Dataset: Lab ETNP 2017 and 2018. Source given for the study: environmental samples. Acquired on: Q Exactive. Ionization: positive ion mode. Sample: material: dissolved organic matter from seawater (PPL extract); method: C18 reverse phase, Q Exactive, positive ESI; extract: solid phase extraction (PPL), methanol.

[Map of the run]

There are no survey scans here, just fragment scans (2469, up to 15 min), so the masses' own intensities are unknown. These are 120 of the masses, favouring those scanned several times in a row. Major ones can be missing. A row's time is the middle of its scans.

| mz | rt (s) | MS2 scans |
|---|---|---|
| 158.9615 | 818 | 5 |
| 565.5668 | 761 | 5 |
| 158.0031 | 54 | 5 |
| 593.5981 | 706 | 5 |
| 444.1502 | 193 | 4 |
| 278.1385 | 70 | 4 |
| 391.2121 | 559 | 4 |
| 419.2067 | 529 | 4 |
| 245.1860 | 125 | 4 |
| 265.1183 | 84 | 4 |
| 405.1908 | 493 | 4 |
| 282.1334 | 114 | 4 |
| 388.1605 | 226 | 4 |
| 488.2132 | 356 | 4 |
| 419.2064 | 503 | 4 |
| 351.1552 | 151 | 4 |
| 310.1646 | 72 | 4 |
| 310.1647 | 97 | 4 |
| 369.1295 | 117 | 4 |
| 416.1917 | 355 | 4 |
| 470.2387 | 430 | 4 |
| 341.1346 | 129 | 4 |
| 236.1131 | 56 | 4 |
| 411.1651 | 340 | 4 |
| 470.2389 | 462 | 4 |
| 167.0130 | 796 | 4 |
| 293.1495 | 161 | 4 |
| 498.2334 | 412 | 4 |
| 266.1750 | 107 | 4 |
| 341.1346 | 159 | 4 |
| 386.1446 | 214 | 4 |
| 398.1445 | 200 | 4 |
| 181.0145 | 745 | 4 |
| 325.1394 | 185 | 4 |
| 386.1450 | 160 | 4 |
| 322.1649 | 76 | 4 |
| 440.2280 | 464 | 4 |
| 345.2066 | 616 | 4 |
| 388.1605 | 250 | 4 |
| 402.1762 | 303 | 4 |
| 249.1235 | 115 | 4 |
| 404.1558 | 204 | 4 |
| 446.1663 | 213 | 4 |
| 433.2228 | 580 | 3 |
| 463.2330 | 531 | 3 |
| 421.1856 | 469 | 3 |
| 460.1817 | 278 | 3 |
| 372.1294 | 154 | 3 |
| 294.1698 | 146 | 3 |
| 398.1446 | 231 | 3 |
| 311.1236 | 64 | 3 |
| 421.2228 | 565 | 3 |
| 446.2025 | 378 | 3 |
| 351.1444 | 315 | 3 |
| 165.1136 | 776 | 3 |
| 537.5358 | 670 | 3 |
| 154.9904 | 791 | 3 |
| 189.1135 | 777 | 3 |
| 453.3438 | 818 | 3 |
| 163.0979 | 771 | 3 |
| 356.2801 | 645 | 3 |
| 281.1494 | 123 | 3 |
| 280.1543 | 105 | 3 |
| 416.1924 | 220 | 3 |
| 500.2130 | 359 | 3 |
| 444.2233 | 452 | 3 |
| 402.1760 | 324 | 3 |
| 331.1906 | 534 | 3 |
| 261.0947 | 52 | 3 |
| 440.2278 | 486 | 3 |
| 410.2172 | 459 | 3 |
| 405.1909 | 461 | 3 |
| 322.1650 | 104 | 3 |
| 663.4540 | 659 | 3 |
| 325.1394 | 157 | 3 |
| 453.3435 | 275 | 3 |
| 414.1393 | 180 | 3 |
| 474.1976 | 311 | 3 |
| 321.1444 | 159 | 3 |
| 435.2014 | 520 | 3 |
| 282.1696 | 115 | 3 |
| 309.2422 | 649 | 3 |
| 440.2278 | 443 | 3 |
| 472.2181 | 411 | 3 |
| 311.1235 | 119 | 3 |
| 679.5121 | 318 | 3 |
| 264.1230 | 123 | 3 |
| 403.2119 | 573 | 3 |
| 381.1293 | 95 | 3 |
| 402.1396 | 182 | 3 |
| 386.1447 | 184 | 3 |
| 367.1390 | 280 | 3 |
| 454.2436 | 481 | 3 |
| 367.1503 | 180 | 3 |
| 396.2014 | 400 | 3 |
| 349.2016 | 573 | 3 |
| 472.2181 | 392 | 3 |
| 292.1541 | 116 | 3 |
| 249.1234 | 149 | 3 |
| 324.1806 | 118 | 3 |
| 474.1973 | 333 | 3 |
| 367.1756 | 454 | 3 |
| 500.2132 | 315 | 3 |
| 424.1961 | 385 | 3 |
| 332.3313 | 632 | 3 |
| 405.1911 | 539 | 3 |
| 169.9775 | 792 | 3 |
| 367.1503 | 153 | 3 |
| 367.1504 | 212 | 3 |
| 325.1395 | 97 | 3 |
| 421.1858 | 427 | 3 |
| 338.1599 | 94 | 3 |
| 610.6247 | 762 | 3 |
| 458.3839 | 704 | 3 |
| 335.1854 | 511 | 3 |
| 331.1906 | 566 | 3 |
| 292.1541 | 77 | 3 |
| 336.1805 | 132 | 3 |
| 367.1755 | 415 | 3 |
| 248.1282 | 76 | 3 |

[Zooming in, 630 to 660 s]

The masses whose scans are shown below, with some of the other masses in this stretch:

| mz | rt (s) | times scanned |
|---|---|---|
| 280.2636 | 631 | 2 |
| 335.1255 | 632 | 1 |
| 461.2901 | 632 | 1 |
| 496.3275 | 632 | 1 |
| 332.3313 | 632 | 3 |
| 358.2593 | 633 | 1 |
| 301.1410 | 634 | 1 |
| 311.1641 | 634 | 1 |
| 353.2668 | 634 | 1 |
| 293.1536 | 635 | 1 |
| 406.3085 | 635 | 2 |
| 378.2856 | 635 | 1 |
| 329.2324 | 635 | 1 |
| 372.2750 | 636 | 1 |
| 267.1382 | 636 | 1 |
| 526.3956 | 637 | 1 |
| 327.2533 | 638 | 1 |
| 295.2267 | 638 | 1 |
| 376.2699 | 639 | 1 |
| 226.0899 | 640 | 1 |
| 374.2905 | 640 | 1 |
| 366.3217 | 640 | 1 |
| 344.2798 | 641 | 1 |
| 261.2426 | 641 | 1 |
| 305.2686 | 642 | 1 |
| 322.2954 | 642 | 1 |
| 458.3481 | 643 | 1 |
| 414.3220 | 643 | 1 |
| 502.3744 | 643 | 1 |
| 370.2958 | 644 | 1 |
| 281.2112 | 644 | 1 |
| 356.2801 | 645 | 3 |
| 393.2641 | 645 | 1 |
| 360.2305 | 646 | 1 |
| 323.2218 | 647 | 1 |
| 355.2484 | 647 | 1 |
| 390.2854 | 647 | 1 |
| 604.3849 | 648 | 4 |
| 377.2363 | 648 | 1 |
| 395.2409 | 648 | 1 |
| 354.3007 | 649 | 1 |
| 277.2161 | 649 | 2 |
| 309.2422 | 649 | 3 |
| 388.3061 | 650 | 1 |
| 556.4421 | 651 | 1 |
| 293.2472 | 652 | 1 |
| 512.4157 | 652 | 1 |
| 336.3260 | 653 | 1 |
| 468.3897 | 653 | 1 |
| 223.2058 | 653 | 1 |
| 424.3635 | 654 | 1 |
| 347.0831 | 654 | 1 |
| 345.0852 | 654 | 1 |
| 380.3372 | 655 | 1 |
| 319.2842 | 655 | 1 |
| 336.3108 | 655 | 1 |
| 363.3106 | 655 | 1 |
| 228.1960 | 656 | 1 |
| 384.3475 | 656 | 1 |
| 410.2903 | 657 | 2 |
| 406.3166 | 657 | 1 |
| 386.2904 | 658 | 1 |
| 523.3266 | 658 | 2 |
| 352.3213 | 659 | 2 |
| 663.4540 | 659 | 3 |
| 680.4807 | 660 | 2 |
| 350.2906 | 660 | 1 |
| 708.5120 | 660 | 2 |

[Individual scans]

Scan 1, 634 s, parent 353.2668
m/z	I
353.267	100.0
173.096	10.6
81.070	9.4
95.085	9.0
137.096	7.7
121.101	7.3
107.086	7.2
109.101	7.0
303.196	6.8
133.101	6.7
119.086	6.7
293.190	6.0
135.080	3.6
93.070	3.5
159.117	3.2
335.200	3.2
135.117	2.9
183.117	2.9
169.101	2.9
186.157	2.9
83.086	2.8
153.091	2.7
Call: Best ion formula, uncertain: C21H37O4+. This scan alone may not settle the call. Confidence 0.66.
Annotated peaks: m/z 81.070 C6H9+ | m/z 83.086 C6H11+ | m/z 93.070 C7H9+ | m/z 95.085 C7H11+ | m/z 107.086 C8H11+ | m/z 109.101 C8H13+ | m/z 119.086 C9H11+ | m/z 121.101 C9H13+ | m/z 133.101 C10H13+ | m/z 135.080 C9H11O+ | m/z 135.117 C10H15+ | m/z 137.096 C9H13O+ | m/z 153.091 C9H13O2+ | m/z 159.117 C12H15+ | m/z 169.101 C13H13+ | m/z 173.096 C12H13O+ | m/z 183.117 C14H15+ | m/z 353.267 C21H37O4+ (precursor)

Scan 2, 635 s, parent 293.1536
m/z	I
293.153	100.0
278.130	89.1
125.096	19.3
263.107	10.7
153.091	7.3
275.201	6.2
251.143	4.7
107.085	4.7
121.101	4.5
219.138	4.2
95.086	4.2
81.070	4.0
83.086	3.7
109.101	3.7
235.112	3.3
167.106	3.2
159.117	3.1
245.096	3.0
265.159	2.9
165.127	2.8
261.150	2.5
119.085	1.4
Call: The ion is C20H21O2+. This scan alone may not settle the call. Confidence 0.95.
Annotated peaks: m/z 81.070 C6H9+ | m/z 83.086 C6H11+ | m/z 95.086 C7H11+ | m/z 107.085 C8H11+ | m/z 109.101 C8H13+ | m/z 121.101 C9H13+ | m/z 125.096 C8H13O+ | m/z 153.091 C9H13O2+ | m/z 251.143 C18H19O+ (loss of C2H2O) | m/z 263.107 C18H15O2+ (loss of C2H6) | m/z 278.130 C19H18O2+• | m/z 293.153 C20H21O2+ (precursor)

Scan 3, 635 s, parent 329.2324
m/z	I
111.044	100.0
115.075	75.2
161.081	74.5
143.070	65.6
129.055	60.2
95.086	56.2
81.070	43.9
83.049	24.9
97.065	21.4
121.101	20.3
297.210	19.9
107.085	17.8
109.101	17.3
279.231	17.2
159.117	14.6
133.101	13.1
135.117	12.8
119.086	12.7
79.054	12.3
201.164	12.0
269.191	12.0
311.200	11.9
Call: C18H33O5+; most likely C18H32O5 as [M+H]+. No structure assigned. Confidence 0.84.
Annotated peaks: m/z 79.054 C6H7+ | m/z 81.070 C6H9+ | m/z 83.049 C5H7O+ | m/z 95.086 C7H11+ | m/z 97.065 C6H9O+ | m/z 107.085 C8H11+ | m/z 109.101 C8H13+ | m/z 111.044 C6H7O2+ | m/z 115.075 C6H11O2+ | m/z 119.086 C9H11+ | m/z 121.101 C9H13+ | m/z 129.055 C6H9O3+ | m/z 133.101 C10H13+ | m/z 135.117 C10H15+ | m/z 143.070 C7H11O3+ | m/z 159.117 C12H15+ | m/z 161.081 C7H13O4+ | m/z 201.164 C15H21+

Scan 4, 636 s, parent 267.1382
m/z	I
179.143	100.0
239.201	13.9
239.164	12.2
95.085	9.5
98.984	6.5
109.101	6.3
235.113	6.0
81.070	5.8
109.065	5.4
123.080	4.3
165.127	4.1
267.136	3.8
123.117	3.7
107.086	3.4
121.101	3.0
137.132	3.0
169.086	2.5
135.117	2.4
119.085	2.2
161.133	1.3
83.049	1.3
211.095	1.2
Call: Best ion formula, uncertain: C18H19O2+.

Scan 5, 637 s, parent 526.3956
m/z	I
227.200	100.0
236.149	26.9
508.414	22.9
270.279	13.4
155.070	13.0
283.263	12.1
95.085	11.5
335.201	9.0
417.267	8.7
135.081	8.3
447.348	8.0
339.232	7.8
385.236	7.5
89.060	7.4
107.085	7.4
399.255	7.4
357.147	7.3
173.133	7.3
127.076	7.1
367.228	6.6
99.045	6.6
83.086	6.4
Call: Best ion formula, uncertain: C26H56NO9+. Confidence 0.59.
Annotated peaks: m/z 83.086 C6H11+ | m/z 89.060 C4H9O2+ | m/z 95.085 C7H11+ | m/z 99.045 C5H7O2+ | m/z 107.085 C8H11+ | m/z 127.076 C7H11O2+ | m/z 135.081 C9H11O+ | m/z 155.070 C8H11O3+ | m/z 173.133 C13H17+ | m/z 227.200 C14H27O2+ | m/z 236.149 C10H22NO5+ | m/z 270.279 C17H36NO+ | m/z 283.263 C18H35O2+

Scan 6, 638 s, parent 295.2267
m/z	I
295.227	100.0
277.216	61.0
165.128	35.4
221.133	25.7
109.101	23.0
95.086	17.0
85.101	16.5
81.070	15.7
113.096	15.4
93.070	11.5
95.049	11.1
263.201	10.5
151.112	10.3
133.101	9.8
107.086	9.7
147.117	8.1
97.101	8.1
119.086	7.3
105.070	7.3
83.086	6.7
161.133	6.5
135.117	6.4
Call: C18H31O3+; most likely C18H30O3 as [M+H]+. No structure assigned. Confidence 0.84.
Annotated peaks: m/z 81.070 C6H9+ | m/z 83.086 C6H11+ | m/z 85.101 C6H13+ | m/z 93.070 C7H9+ | m/z 95.049 C6H7O+ | m/z 95.086 C7H11+ | m/z 97.101 C7H13+ | m/z 105.070 C8H9+ | m/z 107.086 C8H11+ | m/z 109.101 C8H13+ | m/z 113.096 C7H13O+ | m/z 119.086 C9H11+ | m/z 133.101 C10H13+ | m/z 135.117 C10H15+ | m/z 147.117 C11H15+ | m/z 151.112 C10H15O+ | m/z 161.133 C12H17+ | m/z 165.128 C11H17O+ | m/z 263.201 C17H27O2+ (loss of CH4O) | m/z 277.216 C18H29O2+ (loss of H2O) | m/z 295.227 C18H31O3+ (precursor)
Candidates for C18H30O3 [M+H]+, with the chance of each: 8-(5-hexylfuran-2-yl)octanoic acid, CCCCCCc1ccc(CCCCCCCC(=O)O)o1: 0.39 | none of these: 0.61

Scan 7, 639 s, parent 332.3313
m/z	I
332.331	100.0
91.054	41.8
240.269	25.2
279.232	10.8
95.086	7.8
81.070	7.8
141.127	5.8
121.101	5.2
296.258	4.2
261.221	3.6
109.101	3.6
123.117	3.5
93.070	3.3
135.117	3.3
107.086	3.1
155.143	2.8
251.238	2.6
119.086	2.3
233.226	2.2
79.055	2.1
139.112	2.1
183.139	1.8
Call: Likely Benzyl-dimethyl-tetradecylammonium, CCCCCCCCCCCCCC[N+](C)(C)Cc1ccccc1 or a close isomer (C23H42N, [M]+). Confidence 0.90. Class: Benzene and substituted derivatives.
Annotated peaks: m/z 79.055 C6H7+ | m/z 81.070 C6H9+ | m/z 91.054 C7H7+ | m/z 93.070 C7H9+ | m/z 95.086 C7H11+ | m/z 107.086 C8H11+ | m/z 109.101 C8H13+ | m/z 119.086 C9H11+ | m/z 121.101 C9H13+ | m/z 123.117 C9H15+ | m/z 135.117 C10H15+ | m/z 233.226 C17H29+ (loss of C6H13N) | m/z 240.269 C16H34N+ (loss of C7H8) | m/z 332.331 C23H42N+ (precursor)
Candidates for C23H42N [M]+, with the chance of each: Benzyl-dimethyl-tetradecylammonium, CCCCCCCCCCCCCC[N+](C)(C)Cc1ccccc1: 0.32 | none of these: 0.68

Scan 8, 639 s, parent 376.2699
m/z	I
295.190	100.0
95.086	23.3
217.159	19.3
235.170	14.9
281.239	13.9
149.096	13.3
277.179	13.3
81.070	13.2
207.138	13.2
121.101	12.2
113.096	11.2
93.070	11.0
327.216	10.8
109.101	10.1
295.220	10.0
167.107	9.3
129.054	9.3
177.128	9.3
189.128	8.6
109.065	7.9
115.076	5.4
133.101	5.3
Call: Best ion formula, uncertain: C19H38NO6+. Confidence 0.56.
Annotated peaks: m/z 81.070 C6H9+ | m/z 93.070 C7H9+ | m/z 95.086 C7H11+ | m/z 109.065 C7H9O+ | m/z 109.101 C8H13+ | m/z 113.096 C7H13O+ | m/z 115.076 C6H11O2+ | m/z 121.101 C9H13+ | m/z 129.054 C6H9O3+ | m/z 133.101 C10H13+ | m/z 149.096 C10H13O+ | m/z 167.107 C10H15O2+ | m/z 177.128 C12H17O+ | m/z 189.128 C13H17O+ | m/z 277.179 C17H25O3+ | m/z 295.190 C17H27O4+ | m/z 327.216 C18H31O5+

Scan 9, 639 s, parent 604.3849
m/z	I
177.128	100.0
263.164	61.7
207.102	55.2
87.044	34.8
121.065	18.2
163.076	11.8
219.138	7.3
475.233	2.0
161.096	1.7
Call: [M+NH4]+ of C34H50O8, probably Cc1cc(CCC(=O)OCCOCCOCCOC(=O)CCc2cc(C)c(O)c(C(C)(C)C)c2)cc(C(C)(C)C)c1O. Confidence 0.85. Class: Benzene and substituted derivatives.
Annotated peaks: m/z 87.044 C4H7O2+ | m/z 121.065 C8H9O+ | m/z 163.076 C10H11O2+ | m/z 177.128 C12H17O+ from *Cc1cc(C)c(O)c(C(C)(C)C)c1 | m/z 207.102 C12H15O3+ | m/z 219.138 C14H19O2+ from *C(=O)CCc1cc(C)c(O)c(C(C)(C)C)c1 | m/z 263.164 C16H23O3+ from *CCOC(=O)CCc1cc(C)c(O)c(C(C)(C)C)c1
Candidates for C34H50O8 [M+NH4]+, with the chance of each: Cc1cc(CCC(=O)OCCOCCOCCOC(=O)CCc2cc(C)c(O)c(C(C)(C)C)c2)cc(C(C)(C)C)c1O: 0.85 | none of these: 0.15

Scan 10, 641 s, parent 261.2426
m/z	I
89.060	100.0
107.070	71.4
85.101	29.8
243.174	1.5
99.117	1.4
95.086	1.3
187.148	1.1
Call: Likely 2-(2-undecoxyethoxy)ethanol, CCCCCCCCCCCOCCOCCO or a close isomer (C15H32O3, [M+H]+). Confidence 0.72. Class: Organooxygen compounds.
Annotated peaks: m/z 85.101 C6H13+ | m/z 107.070 C4H11O3+

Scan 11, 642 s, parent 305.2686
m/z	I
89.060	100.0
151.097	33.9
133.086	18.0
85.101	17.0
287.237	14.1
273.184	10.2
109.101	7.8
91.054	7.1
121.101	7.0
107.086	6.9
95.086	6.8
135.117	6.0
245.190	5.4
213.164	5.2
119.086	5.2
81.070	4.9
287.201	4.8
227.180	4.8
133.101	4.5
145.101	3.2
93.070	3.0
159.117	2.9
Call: [M+H]+ of C17H36O4; a weak lead is 2-[2-(2-undecoxyethoxy)ethoxy]ethanol, CCCCCCCCCCCOCCOCCOCCO or something close to it. Confidence 0.67. Class: Organooxygen compounds.
Annotated peaks: m/z 81.070 C6H9+ | m/z 85.101 C6H13+ | m/z 91.054 C7H7+ | m/z 95.086 C7H11+ | m/z 107.086 C8H11+ | m/z 109.101 C8H13+ | m/z 119.086 C9H11+ | m/z 121.101 C9H13+ | m/z 133.101 C10H13+ | m/z 135.117 C10H15+ | m/z 151.097 C6H15O4+

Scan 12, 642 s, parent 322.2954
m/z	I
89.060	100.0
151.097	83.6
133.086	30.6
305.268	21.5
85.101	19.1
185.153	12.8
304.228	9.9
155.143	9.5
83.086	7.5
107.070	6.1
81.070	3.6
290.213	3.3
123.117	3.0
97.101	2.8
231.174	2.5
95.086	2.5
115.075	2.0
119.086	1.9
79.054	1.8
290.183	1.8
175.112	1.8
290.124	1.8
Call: Comes out with scan 11, and the two masses fit one molecule, C17H36O4, as [M+H]+ there and [M+NH4]+ here. [M+NH4]+ of C17H36O4; a weak lead is 2-[2-(2-undecoxyethoxy)ethoxy]ethanol, CCCCCCCCCCCOCCOCCOCCO or something close to it. Confidence 0.68. Class: Organooxygen compounds.
Annotated peaks: m/z 83.086 C6H11+ | m/z 85.101 C6H13+ | m/z 107.070 C4H11O3+ | m/z 151.097 C6H15O4+ | m/z 155.143 C10H19O+ | m/z 305.268 C17H37O4+ (loss of NH3)

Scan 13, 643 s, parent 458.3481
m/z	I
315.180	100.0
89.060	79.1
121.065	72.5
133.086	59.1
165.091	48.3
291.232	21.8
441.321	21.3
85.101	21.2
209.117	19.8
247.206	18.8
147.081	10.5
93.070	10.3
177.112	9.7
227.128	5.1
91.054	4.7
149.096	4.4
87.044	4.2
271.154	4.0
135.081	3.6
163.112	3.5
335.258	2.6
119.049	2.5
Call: C25H48NO6+; most likely C25H44O6 as [M+NH4]+. No structure assigned. Confidence 1.00. Class: Benzene and substituted derivatives.
Annotated peaks: m/z 85.101 C6H13+ | m/z 87.044 C4H7O2+ | m/z 91.054 C7H7+ | m/z 93.070 C7H9+ | m/z 121.065 C8H9O+ | m/z 147.081 C10H11O+ | m/z 149.096 C10H13O+ | m/z 165.091 C10H13O2+ | m/z 209.117 C12H17O3+ | m/z 227.128 C12H19O4+ | m/z 247.206 C17H27O+ | m/z 315.180 C16H27O6+ | m/z 441.321 C25H45O6+ (loss of NH3)
Candidates for C25H44O6 [M+NH4]+, with the chance of each: CCCCCCC(C)(C)c1ccc(OCCOCCOCCOCCOCCO)cc1: 0.28 | CCCCCCCCCc1ccc(OCCOCCOCCOCCOCCO)cc1: 0.14 | none of these: 0.58

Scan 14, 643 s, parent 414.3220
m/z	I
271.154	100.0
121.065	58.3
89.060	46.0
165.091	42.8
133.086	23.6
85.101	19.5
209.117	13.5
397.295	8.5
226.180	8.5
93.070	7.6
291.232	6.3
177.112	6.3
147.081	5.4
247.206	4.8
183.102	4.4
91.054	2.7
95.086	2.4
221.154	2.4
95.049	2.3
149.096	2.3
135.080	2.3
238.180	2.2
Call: C23H44NO5+; most likely C23H40O5 as [M+NH4]+. No structure assigned. Confidence 1.00.
Annotated peaks: m/z 85.101 C6H13+ | m/z 93.070 C7H9+ | m/z 121.065 C8H9O+ | m/z 147.081 C10H11O+ | m/z 165.091 C10H13O2+ | m/z 183.102 C10H15O3+ | m/z 209.117 C12H17O3+ | m/z 226.180 C13H24NO2+ | m/z 271.154 C14H23O5+ | m/z 397.295 C23H41O5+ (loss of NH3)

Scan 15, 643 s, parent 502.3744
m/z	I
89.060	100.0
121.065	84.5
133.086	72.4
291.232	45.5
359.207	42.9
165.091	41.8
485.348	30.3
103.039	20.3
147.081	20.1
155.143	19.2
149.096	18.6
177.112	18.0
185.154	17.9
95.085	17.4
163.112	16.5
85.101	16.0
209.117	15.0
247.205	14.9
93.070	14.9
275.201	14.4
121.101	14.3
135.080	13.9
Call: C27H52NO7+; most likely C27H48O7 as [M+NH4]+. No structure assigned. Confidence 0.96.
Annotated peaks: m/z 85.101 C6H13+ | m/z 93.070 C7H9+ | m/z 95.085 C7H11+ | m/z 103.039 C4H7O3+ | m/z 121.065 C8H9O+ | m/z 121.101 C9H13+ | m/z 135.080 C9H11O+ | m/z 147.081 C10H11O+ | m/z 149.096 C10H13O+ | m/z 155.143 C10H19O+ | m/z 163.112 C11H15O+ | m/z 165.091 C10H13O2+ | m/z 185.154 C11H21O2+ | m/z 209.117 C12H17O3+ | m/z 247.205 C17H27O+ | m/z 275.201 C18H27O2+ | m/z 359.207 C18H31O7+ | m/z 485.348 C27H49O7+ (loss of NH3)
Candidates for C27H48O7 [M+NH4]+, with the chance of each: CCCCCCC(C)(C)c1ccc(OCCOCCOCCOCCOCCOCCO)cc1: 0.21 | CCCCCCCCCc1ccc(OCCOCCOCCOCCOCCOCCO)cc1: 0.14 | none of these: 0.65

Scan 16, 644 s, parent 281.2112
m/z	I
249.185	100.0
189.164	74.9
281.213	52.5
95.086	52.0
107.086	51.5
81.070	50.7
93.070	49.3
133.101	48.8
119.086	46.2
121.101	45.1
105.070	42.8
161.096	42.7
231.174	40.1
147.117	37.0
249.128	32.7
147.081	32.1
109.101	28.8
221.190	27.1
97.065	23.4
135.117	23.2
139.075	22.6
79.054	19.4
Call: Tentatively the lipid FA 16:3;O methyl ester (C17H28O3, [M+H]+). Confidence 0.66.
Annotated peaks: m/z 79.054 C6H7+ | m/z 81.070 C6H9+ | m/z 93.070 C7H9+ | m/z 95.086 C7H11+ | m/z 97.065 C6H9O+ | m/z 105.070 C8H9+ | m/z 107.086 C8H11+ | m/z 109.101 C8H13+ | m/z 119.086 C9H11+ | m/z 121.101 C9H13+ | m/z 133.101 C10H13+ | m/z 135.117 C10H15+ | m/z 139.075 C8H11O2+ | m/z 147.081 C10H11O+ | m/z 147.117 C11H15+ | m/z 189.164 C14H21+ (loss of C3H8O3) | m/z 221.190 C15H25O+ (loss of C2H4O2) | m/z 231.174 C16H23O+ | m/z 249.185 C16H25O2+ (loss of CH4O) | m/z 281.213 C17H29O3+ (precursor)

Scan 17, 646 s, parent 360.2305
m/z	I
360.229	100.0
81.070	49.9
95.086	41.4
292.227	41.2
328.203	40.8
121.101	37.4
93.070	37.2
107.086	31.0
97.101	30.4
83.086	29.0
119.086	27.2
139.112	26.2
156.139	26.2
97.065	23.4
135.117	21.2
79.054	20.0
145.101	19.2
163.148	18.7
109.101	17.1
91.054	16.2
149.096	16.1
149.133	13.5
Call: Low-mass fragments fit 163.148 C12H19+, 156.139 C9H18NO+, 149.133 C11H17+, 149.096 C10H13O+, 145.101 C11H13+, 139.112 C9H15O+, 135.117 C10H15+, 121.101 C9H13+, 119.086 C9H11+, 109.101 C8H13+, 107.086 C8H11+, 97.101 C7H13+, 97.065 C6H9O+, 95.086 C7H11+, 93.070 C7H9+, 91.054 C7H7+, 83.086 C6H11+, 81.070 C6H9+, 79.054 C6H7+. Ranked ion formulas (unconfirmed): C18H35NO4P+ 0.13. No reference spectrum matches.

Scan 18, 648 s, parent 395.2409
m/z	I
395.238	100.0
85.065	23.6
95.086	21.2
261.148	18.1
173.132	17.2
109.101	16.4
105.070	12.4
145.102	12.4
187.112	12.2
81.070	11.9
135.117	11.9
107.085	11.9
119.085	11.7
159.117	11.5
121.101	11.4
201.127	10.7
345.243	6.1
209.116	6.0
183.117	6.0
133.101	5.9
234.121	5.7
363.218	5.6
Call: Low-mass fragments fit 173.132 C13H17+, 159.117 C12H15+, 145.102 C11H13+, 135.117 C10H15+, 133.101 C10H13+, 121.101 C9H13+, 119.085 C9H11+, 109.101 C8H13+, 107.085 C8H11+, 105.070 C8H9+, 95.086 C7H11+, 85.065 C5H9O+, 81.070 C6H9+. No formula scored well. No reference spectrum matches. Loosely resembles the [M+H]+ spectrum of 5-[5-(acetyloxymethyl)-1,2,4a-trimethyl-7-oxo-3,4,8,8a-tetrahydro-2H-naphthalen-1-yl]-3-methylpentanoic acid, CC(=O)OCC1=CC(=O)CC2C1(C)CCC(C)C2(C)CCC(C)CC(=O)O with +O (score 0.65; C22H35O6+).

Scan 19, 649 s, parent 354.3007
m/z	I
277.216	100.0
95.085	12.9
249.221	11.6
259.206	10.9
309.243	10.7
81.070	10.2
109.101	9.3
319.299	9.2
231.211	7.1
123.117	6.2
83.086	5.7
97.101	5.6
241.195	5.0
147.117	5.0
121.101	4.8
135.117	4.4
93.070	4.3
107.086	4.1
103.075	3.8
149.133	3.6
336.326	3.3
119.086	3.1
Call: Best ion formula, uncertain: C21H40NO3+. Another ion of the same compound would help confirm this. Confidence 0.83.
Annotated peaks: m/z 81.070 C6H9+ | m/z 83.086 C6H11+ | m/z 93.070 C7H9+ | m/z 95.085 C7H11+ | m/z 97.101 C7H13+ | m/z 107.086 C8H11+ | m/z 109.101 C8H13+ | m/z 121.101 C9H13+ | m/z 123.117 C9H15+ | m/z 135.117 C10H15+ | m/z 147.117 C11H15+ | m/z 241.195 C18H25+ | m/z 249.221 C17H29O+ | m/z 259.206 C18H27O+ | m/z 277.216 C18H29O2+ | m/z 309.243 C19H33O3+ (loss of C2H7N)

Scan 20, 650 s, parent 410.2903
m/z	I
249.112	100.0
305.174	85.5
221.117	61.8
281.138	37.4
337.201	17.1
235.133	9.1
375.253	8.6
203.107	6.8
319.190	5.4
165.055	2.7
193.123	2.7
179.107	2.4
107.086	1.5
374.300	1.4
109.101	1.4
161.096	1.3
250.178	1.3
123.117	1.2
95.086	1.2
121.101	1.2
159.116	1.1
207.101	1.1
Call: C23H40NO5+; most likely C23H36O5 as [M+NH4]+. No structure assigned. Much of the strong signal is not assigned to this ion.

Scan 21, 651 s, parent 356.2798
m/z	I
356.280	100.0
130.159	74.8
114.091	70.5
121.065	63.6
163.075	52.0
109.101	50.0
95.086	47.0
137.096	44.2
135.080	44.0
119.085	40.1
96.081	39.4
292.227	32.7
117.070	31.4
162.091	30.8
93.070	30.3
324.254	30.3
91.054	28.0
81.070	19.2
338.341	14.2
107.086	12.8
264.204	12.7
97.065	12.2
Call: C20H38NO4+; most likely C20H37NO4 as [M+H]+. No structure assigned. Confidence 0.87.
Annotated peaks: m/z 81.070 C6H9+ | m/z 91.054 C7H7+ | m/z 93.070 C7H9+ | m/z 95.086 C7H11+ | m/z 96.081 C6H10N+ | m/z 97.065 C6H9O+ | m/z 107.086 C8H11+ | m/z 109.101 C8H13+ | m/z 114.091 C6H12NO+ | m/z 117.070 C9H9+ | m/z 119.085 C9H11+ | m/z 121.065 C8H9O+ | m/z 130.159 C8H20N+ | m/z 135.080 C9H11O+ | m/z 137.096 C9H13O+ | m/z 162.091 C10H12NO+ | m/z 163.075 C10H11O2+ | m/z 292.227 C18H30NO2+ | m/z 324.254 C19H34NO3+ (loss of CH4O) | m/z 356.280 C20H38NO4+ (precursor)

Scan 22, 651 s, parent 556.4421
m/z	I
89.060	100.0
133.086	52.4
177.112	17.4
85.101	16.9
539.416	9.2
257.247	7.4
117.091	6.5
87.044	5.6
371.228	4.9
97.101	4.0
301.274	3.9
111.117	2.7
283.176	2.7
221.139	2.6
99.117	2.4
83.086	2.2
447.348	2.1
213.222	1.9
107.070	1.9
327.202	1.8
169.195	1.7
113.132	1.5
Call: [M+NH4]+ of C28H58O9; a weak lead is Octaethylene glycol monododecyl ether, CCCCCCCCCCCCOCCOCCOCCOCCOCCOCCOCCOCCO or something close to it. Confidence 0.58. Class: Organooxygen compounds.
Annotated peaks: m/z 85.101 C6H13+ | m/z 87.044 C4H7O2+ | m/z 89.060 C4H9O2+ | m/z 97.101 C7H13+ | m/z 117.091 C6H13O2+ | m/z 133.086 C6H13O3+ | m/z 177.112 C8H17O4+ | m/z 257.247 C16H33O2+ | m/z 371.228 C16H35O9+ | m/z 539.416 C28H59O9+ (loss of NH3)

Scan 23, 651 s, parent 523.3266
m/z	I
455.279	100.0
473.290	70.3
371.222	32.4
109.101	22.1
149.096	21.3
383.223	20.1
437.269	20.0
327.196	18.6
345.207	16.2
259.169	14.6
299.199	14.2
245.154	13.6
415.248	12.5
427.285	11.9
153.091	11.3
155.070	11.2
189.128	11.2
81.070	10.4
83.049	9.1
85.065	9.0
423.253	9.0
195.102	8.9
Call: C29H47O8+; most likely C29H46O8 as [M+H]+. No structure assigned. Confidence 0.86.
Annotated peaks: m/z 81.070 C6H9+ | m/z 83.049 C5H7O+ | m/z 85.065 C5H9O+ | m/z 109.101 C8H13+ | m/z 149.096 C10H13O+ | m/z 153.091 C9H13O2+ | m/z 155.070 C8H11O3+ | m/z 189.128 C13H17O+ | m/z 195.102 C11H15O3+ | m/z 245.154 C16H21O2+ | m/z 259.169 C17H23O2+ | m/z 299.199 C20H27O2+ | m/z 345.207 C21H29O4+ | m/z 423.253 C27H35O4+ | m/z 427.285 C27H39O4+ | m/z 437.269 C28H37O4+ | m/z 455.279 C28H39O5+ | m/z 473.290 C28H41O6+

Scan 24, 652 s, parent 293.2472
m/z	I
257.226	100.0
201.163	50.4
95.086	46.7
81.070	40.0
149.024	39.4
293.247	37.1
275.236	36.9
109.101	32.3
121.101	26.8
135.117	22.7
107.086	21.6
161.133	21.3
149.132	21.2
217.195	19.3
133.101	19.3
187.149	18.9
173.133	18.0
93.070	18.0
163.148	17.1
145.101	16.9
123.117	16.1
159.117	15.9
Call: C19H33O2+; most likely C19H32O2 as [M+H]+. No structure assigned. Confidence 0.85.
Annotated peaks: m/z 81.070 C6H9+ | m/z 93.070 C7H9+ | m/z 95.086 C7H11+ | m/z 107.086 C8H11+ | m/z 109.101 C8H13+ | m/z 121.101 C9H13+ | m/z 123.117 C9H15+ | m/z 133.101 C10H13+ | m/z 135.117 C10H15+ | m/z 145.101 C11H13+ | m/z 149.132 C11H17+ | m/z 159.117 C12H15+ | m/z 161.133 C12H17+ | m/z 163.148 C12H19+ | m/z 217.195 C16H25+ (loss of C3H8O2) | m/z 257.226 C19H29+ (loss of 2 H2O) | m/z 275.236 C19H31O+ (loss of H2O) | m/z 293.247 C19H33O2+ (precursor)

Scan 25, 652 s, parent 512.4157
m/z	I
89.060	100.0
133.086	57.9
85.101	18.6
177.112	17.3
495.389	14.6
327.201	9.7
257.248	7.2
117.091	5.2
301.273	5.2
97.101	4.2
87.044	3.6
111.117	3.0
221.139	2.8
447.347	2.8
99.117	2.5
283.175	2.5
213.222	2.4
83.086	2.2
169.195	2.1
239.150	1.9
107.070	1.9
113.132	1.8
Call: Likely Dodecylheptaglycol, CCCCCCCCCCCCOCCOCCOCCOCCOCCOCCOCCO or a close isomer (C26H54O8, [M+NH4]+). Confidence 0.70. Class: Organooxygen compounds.
Annotated peaks: m/z 85.101 C6H13+ | m/z 89.060 C4H9O2+ | m/z 97.101 C7H13+ | m/z 117.091 C6H13O2+ | m/z 133.086 C6H13O3+ | m/z 177.112 C8H17O4+ | m/z 257.248 C16H33O2+ | m/z 327.201 C14H31O8+ | m/z 495.389 C26H55O8+ (loss of NH3)

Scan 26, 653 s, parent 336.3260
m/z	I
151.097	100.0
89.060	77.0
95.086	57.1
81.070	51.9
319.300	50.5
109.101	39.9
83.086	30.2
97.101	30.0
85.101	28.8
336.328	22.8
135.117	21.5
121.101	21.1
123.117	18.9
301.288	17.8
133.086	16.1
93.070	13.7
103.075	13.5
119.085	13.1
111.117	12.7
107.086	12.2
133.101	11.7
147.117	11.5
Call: Best ion formula, uncertain: C22H42NO+. Confidence 0.87.
Annotated peaks: m/z 81.070 C6H9+ | m/z 83.086 C6H11+ | m/z 85.101 C6H13+ | m/z 93.070 C7H9+ | m/z 95.086 C7H11+ | m/z 97.101 C7H13+ | m/z 107.086 C8H11+ | m/z 109.101 C8H13+ | m/z 111.117 C8H15+ | m/z 119.085 C9H11+ | m/z 121.101 C9H13+ | m/z 123.117 C9H15+ | m/z 133.101 C10H13+ | m/z 135.117 C10H15+ | m/z 147.117 C11H15+ | m/z 301.288 C22H37+ (loss of H2O + NH3) | m/z 319.300 C22H39O+ (loss of NH3) | m/z 336.328 C22H42NO+ (precursor)

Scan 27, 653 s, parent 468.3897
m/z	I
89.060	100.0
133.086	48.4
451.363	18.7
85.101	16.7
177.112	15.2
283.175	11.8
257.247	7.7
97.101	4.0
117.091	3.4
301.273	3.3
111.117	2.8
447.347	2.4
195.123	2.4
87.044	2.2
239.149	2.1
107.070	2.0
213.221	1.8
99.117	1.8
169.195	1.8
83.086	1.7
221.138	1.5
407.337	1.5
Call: C24H54NO7+; most likely C24H50O7 as [M+NH4]+. No structure assigned. Confidence 0.82. Class: Organooxygen compounds.
Annotated peaks: m/z 85.101 C6H13+ | m/z 97.101 C7H13+ | m/z 257.247 C16H33O2+ | m/z 283.175 C12H27O7+ | m/z 451.363 C24H51O7+ (loss of NH3)
Candidates for C24H50O7 [M+NH4]+, with the chance of each: Hexaethylene glycol monododecyl ether, CCCCCCCCCCCCOCCOCCOCCOCCOCCOCCO: 0.38 | CCCCCCCCCCC(C)OCCOCCOCCOCCOCCOCCO (in silico): 0.05 | none of these: 0.57

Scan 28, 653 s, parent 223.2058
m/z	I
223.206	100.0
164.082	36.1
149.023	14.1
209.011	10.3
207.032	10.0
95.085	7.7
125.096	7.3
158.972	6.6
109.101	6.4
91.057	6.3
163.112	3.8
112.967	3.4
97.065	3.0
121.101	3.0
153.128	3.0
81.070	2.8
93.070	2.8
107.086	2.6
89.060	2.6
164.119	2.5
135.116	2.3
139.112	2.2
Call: The ion is C15H27O+. This scan alone may not settle the call.

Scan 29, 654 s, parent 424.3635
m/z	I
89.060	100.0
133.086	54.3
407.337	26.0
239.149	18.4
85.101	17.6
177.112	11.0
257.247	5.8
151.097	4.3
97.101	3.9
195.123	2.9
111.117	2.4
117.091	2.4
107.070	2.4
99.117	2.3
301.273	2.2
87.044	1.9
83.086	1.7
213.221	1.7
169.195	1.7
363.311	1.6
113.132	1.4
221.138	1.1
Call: Likely Laureth-5, CCCCCCCCCCCCOCCOCCOCCOCCOCCO or a close isomer (C22H46O6, [M+NH4]+). Confidence 0.82. Class: Organooxygen compounds.
Annotated peaks: m/z 85.101 C6H13+ | m/z 151.097 C6H15O4+ | m/z 239.149 C10H23O6+ | m/z 407.337 C22H47O6+ (loss of NH3)

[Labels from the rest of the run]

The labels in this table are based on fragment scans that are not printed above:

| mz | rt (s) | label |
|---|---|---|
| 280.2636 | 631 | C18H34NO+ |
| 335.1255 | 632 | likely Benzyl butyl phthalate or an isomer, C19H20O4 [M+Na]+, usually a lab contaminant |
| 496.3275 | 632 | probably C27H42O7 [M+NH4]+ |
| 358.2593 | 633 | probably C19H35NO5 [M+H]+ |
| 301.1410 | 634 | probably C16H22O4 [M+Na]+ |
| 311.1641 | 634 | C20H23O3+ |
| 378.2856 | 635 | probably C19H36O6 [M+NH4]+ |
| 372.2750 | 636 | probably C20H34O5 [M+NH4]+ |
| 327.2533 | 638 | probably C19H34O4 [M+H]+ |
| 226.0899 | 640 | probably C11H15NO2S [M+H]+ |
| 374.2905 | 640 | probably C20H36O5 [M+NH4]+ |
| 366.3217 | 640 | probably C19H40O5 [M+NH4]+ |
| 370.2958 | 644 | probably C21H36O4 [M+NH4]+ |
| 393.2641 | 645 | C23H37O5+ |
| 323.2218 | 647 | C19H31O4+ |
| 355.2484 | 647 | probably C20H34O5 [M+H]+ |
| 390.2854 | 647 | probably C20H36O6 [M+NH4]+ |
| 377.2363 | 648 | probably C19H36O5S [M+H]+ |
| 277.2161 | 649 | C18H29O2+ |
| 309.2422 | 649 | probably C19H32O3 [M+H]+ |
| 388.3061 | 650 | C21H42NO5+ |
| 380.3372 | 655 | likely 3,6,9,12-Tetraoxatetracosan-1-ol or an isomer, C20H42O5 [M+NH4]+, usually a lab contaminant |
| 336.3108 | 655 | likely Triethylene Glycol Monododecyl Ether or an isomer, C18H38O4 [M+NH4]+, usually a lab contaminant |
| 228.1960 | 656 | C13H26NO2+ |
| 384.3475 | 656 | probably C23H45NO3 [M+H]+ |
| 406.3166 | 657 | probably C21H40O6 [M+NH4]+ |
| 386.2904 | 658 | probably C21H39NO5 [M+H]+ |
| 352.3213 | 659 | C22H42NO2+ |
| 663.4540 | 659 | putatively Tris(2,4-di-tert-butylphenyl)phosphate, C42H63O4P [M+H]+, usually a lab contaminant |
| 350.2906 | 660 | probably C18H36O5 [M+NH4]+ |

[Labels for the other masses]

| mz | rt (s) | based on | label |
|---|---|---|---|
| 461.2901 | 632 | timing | probably [M+H-H2O]+ of the molecule that gives 496.3275 (C27H42O7) |
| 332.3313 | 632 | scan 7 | likely Benzyl-dimethyl-tetradecylammonium or an isomer, C23H42N [M]+, usually a lab contaminant |
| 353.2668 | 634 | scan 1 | tentatively C21H37O4+ |
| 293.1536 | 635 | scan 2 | probably C20H21O2+ |
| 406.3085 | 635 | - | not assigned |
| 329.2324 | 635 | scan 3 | probably C18H32O5 [M+H]+ |
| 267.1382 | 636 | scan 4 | tentatively C18H19O2+ |
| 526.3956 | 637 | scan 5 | tentatively C26H56NO9+ |
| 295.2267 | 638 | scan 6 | probably C18H30O3 [M+H]+ |
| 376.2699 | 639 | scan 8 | tentatively C19H38NO6+ |
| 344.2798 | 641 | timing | probably [M+NH4]+ of the molecule that gives 327.2533 (C19H34O4) |
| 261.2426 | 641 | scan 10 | likely 2-(2-undecoxyethoxy)ethanol or an isomer, C15H32O3 [M+H]+, usually a lab contaminant |
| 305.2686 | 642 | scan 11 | tentatively 2-[2-(2-undecoxyethoxy)ethoxy]ethanol or an isomer, C17H36O4 [M+H]+, usually a lab contaminant |
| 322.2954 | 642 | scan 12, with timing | probably [M+NH4]+ of the molecule that gives 305.2686 (tentatively 2-[2-(2-undecoxyethoxy)ethoxy]ethanol or an isomer), usually a lab contaminant |
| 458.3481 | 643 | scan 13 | probably C25H44O6 [M+NH4]+ |
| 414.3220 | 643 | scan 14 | probably C23H40O5 [M+NH4]+ |
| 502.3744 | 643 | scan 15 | probably C27H48O7 [M+NH4]+ |
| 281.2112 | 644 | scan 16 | tentatively FA 16:3;O methyl ester, C17H28O3 [M+H]+ |
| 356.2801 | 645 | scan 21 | probably C20H37NO4 [M+H]+ |
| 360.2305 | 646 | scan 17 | not assigned |
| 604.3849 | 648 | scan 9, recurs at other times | likely Cc1cc(CCC(=O)OCCOCCOCCOC(=O)CCc2cc(C)c(O)c(C(C)(C)C)c2)cc(C(C)(C)C)c1O, C34H50O8 [M+NH4]+, usually a lab contaminant (perhaps background, or a peak's tail) |
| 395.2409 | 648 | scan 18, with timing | probably [M+Na]+ of the molecule that gives 390.2854 (C20H36O6) |
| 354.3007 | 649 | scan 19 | tentatively C21H40NO3+ |
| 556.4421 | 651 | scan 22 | tentatively Octaethylene glycol monododecyl ether or an isomer, C28H58O9 [M+NH4]+, usually a lab contaminant |
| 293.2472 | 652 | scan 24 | probably C19H32O2 [M+H]+ |
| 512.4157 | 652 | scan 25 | likely Dodecylheptaglycol or an isomer, C26H54O8 [M+NH4]+, usually a lab contaminant |
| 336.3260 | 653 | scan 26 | tentatively C22H42NO+ |
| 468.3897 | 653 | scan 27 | probably C24H50O7 [M+NH4]+, in a PEG-type series, so probably a contaminant |
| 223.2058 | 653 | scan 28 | probably C15H27O+ |
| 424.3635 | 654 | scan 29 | likely Laureth-5 or an isomer, C22H46O6 [M+NH4]+, usually a lab contaminant |
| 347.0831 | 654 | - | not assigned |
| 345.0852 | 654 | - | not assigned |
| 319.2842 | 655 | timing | probably [M+H]+ of the molecule that gives 336.3108 (likely Triethylene Glycol Monododecyl Ether or an isomer), usually a lab contaminant |
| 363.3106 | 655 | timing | probably [M+H]+ of the molecule that gives 380.3372 (likely 3,6,9,12-Tetraoxatetracosan-1-ol or an isomer), usually a lab contaminant |
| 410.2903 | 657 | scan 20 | probably C23H36O5 [M+NH4]+ (the spectrum may be mixed) |
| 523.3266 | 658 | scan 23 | probably C29H46O8 [M+H]+ |
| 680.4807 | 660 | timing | probably [M+NH4]+ of the molecule that gives 663.4540 (putatively Tris(2,4-di-tert-butylphenyl)phosphate), usually a lab contaminant |
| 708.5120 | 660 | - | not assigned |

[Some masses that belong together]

- At 632 s, 2 masses probably come from one molecule, C27H42O7: 496.3275 [M+NH4]+ and 461.2901 [M+H-H2O]+.
- At 638 s, 2 masses probably come from one molecule, C19H34O4: 327.2533 [M+H]+ and 344.2798 [M+NH4]+.
- At 642 s, 2 masses probably come from one molecule, tentatively 2-[2-(2-undecoxyethoxy)ethoxy]ethanol or an isomer (C17H36O4), usually a lab contaminant: 305.2686 [M+H]+ and 322.2954 [M+NH4]+.
- At 647 s, 2 masses probably come from one molecule, C20H36O6: 390.2854 [M+NH4]+ and 395.2409 [M+Na]+.
- At 655 s, 2 masses probably come from one molecule, likely 3,6,9,12-Tetraoxatetracosan-1-ol or an isomer (C20H42O5), usually a lab contaminant: 380.3372 [M+NH4]+ and 363.3106 [M+H]+.
- At 655 s, 2 masses probably come from one molecule, likely Triethylene Glycol Monododecyl Ether or an isomer (C18H38O4), usually a lab contaminant: 336.3108 [M+NH4]+ and 319.2842 [M+H]+.
- At 659 s, 2 masses probably come from one molecule, putatively Tris(2,4-di-tert-butylphenyl)phosphate (C42H63O4P), usually a lab contaminant: 663.4540 [M+H]+ and 680.4807 [M+NH4]+.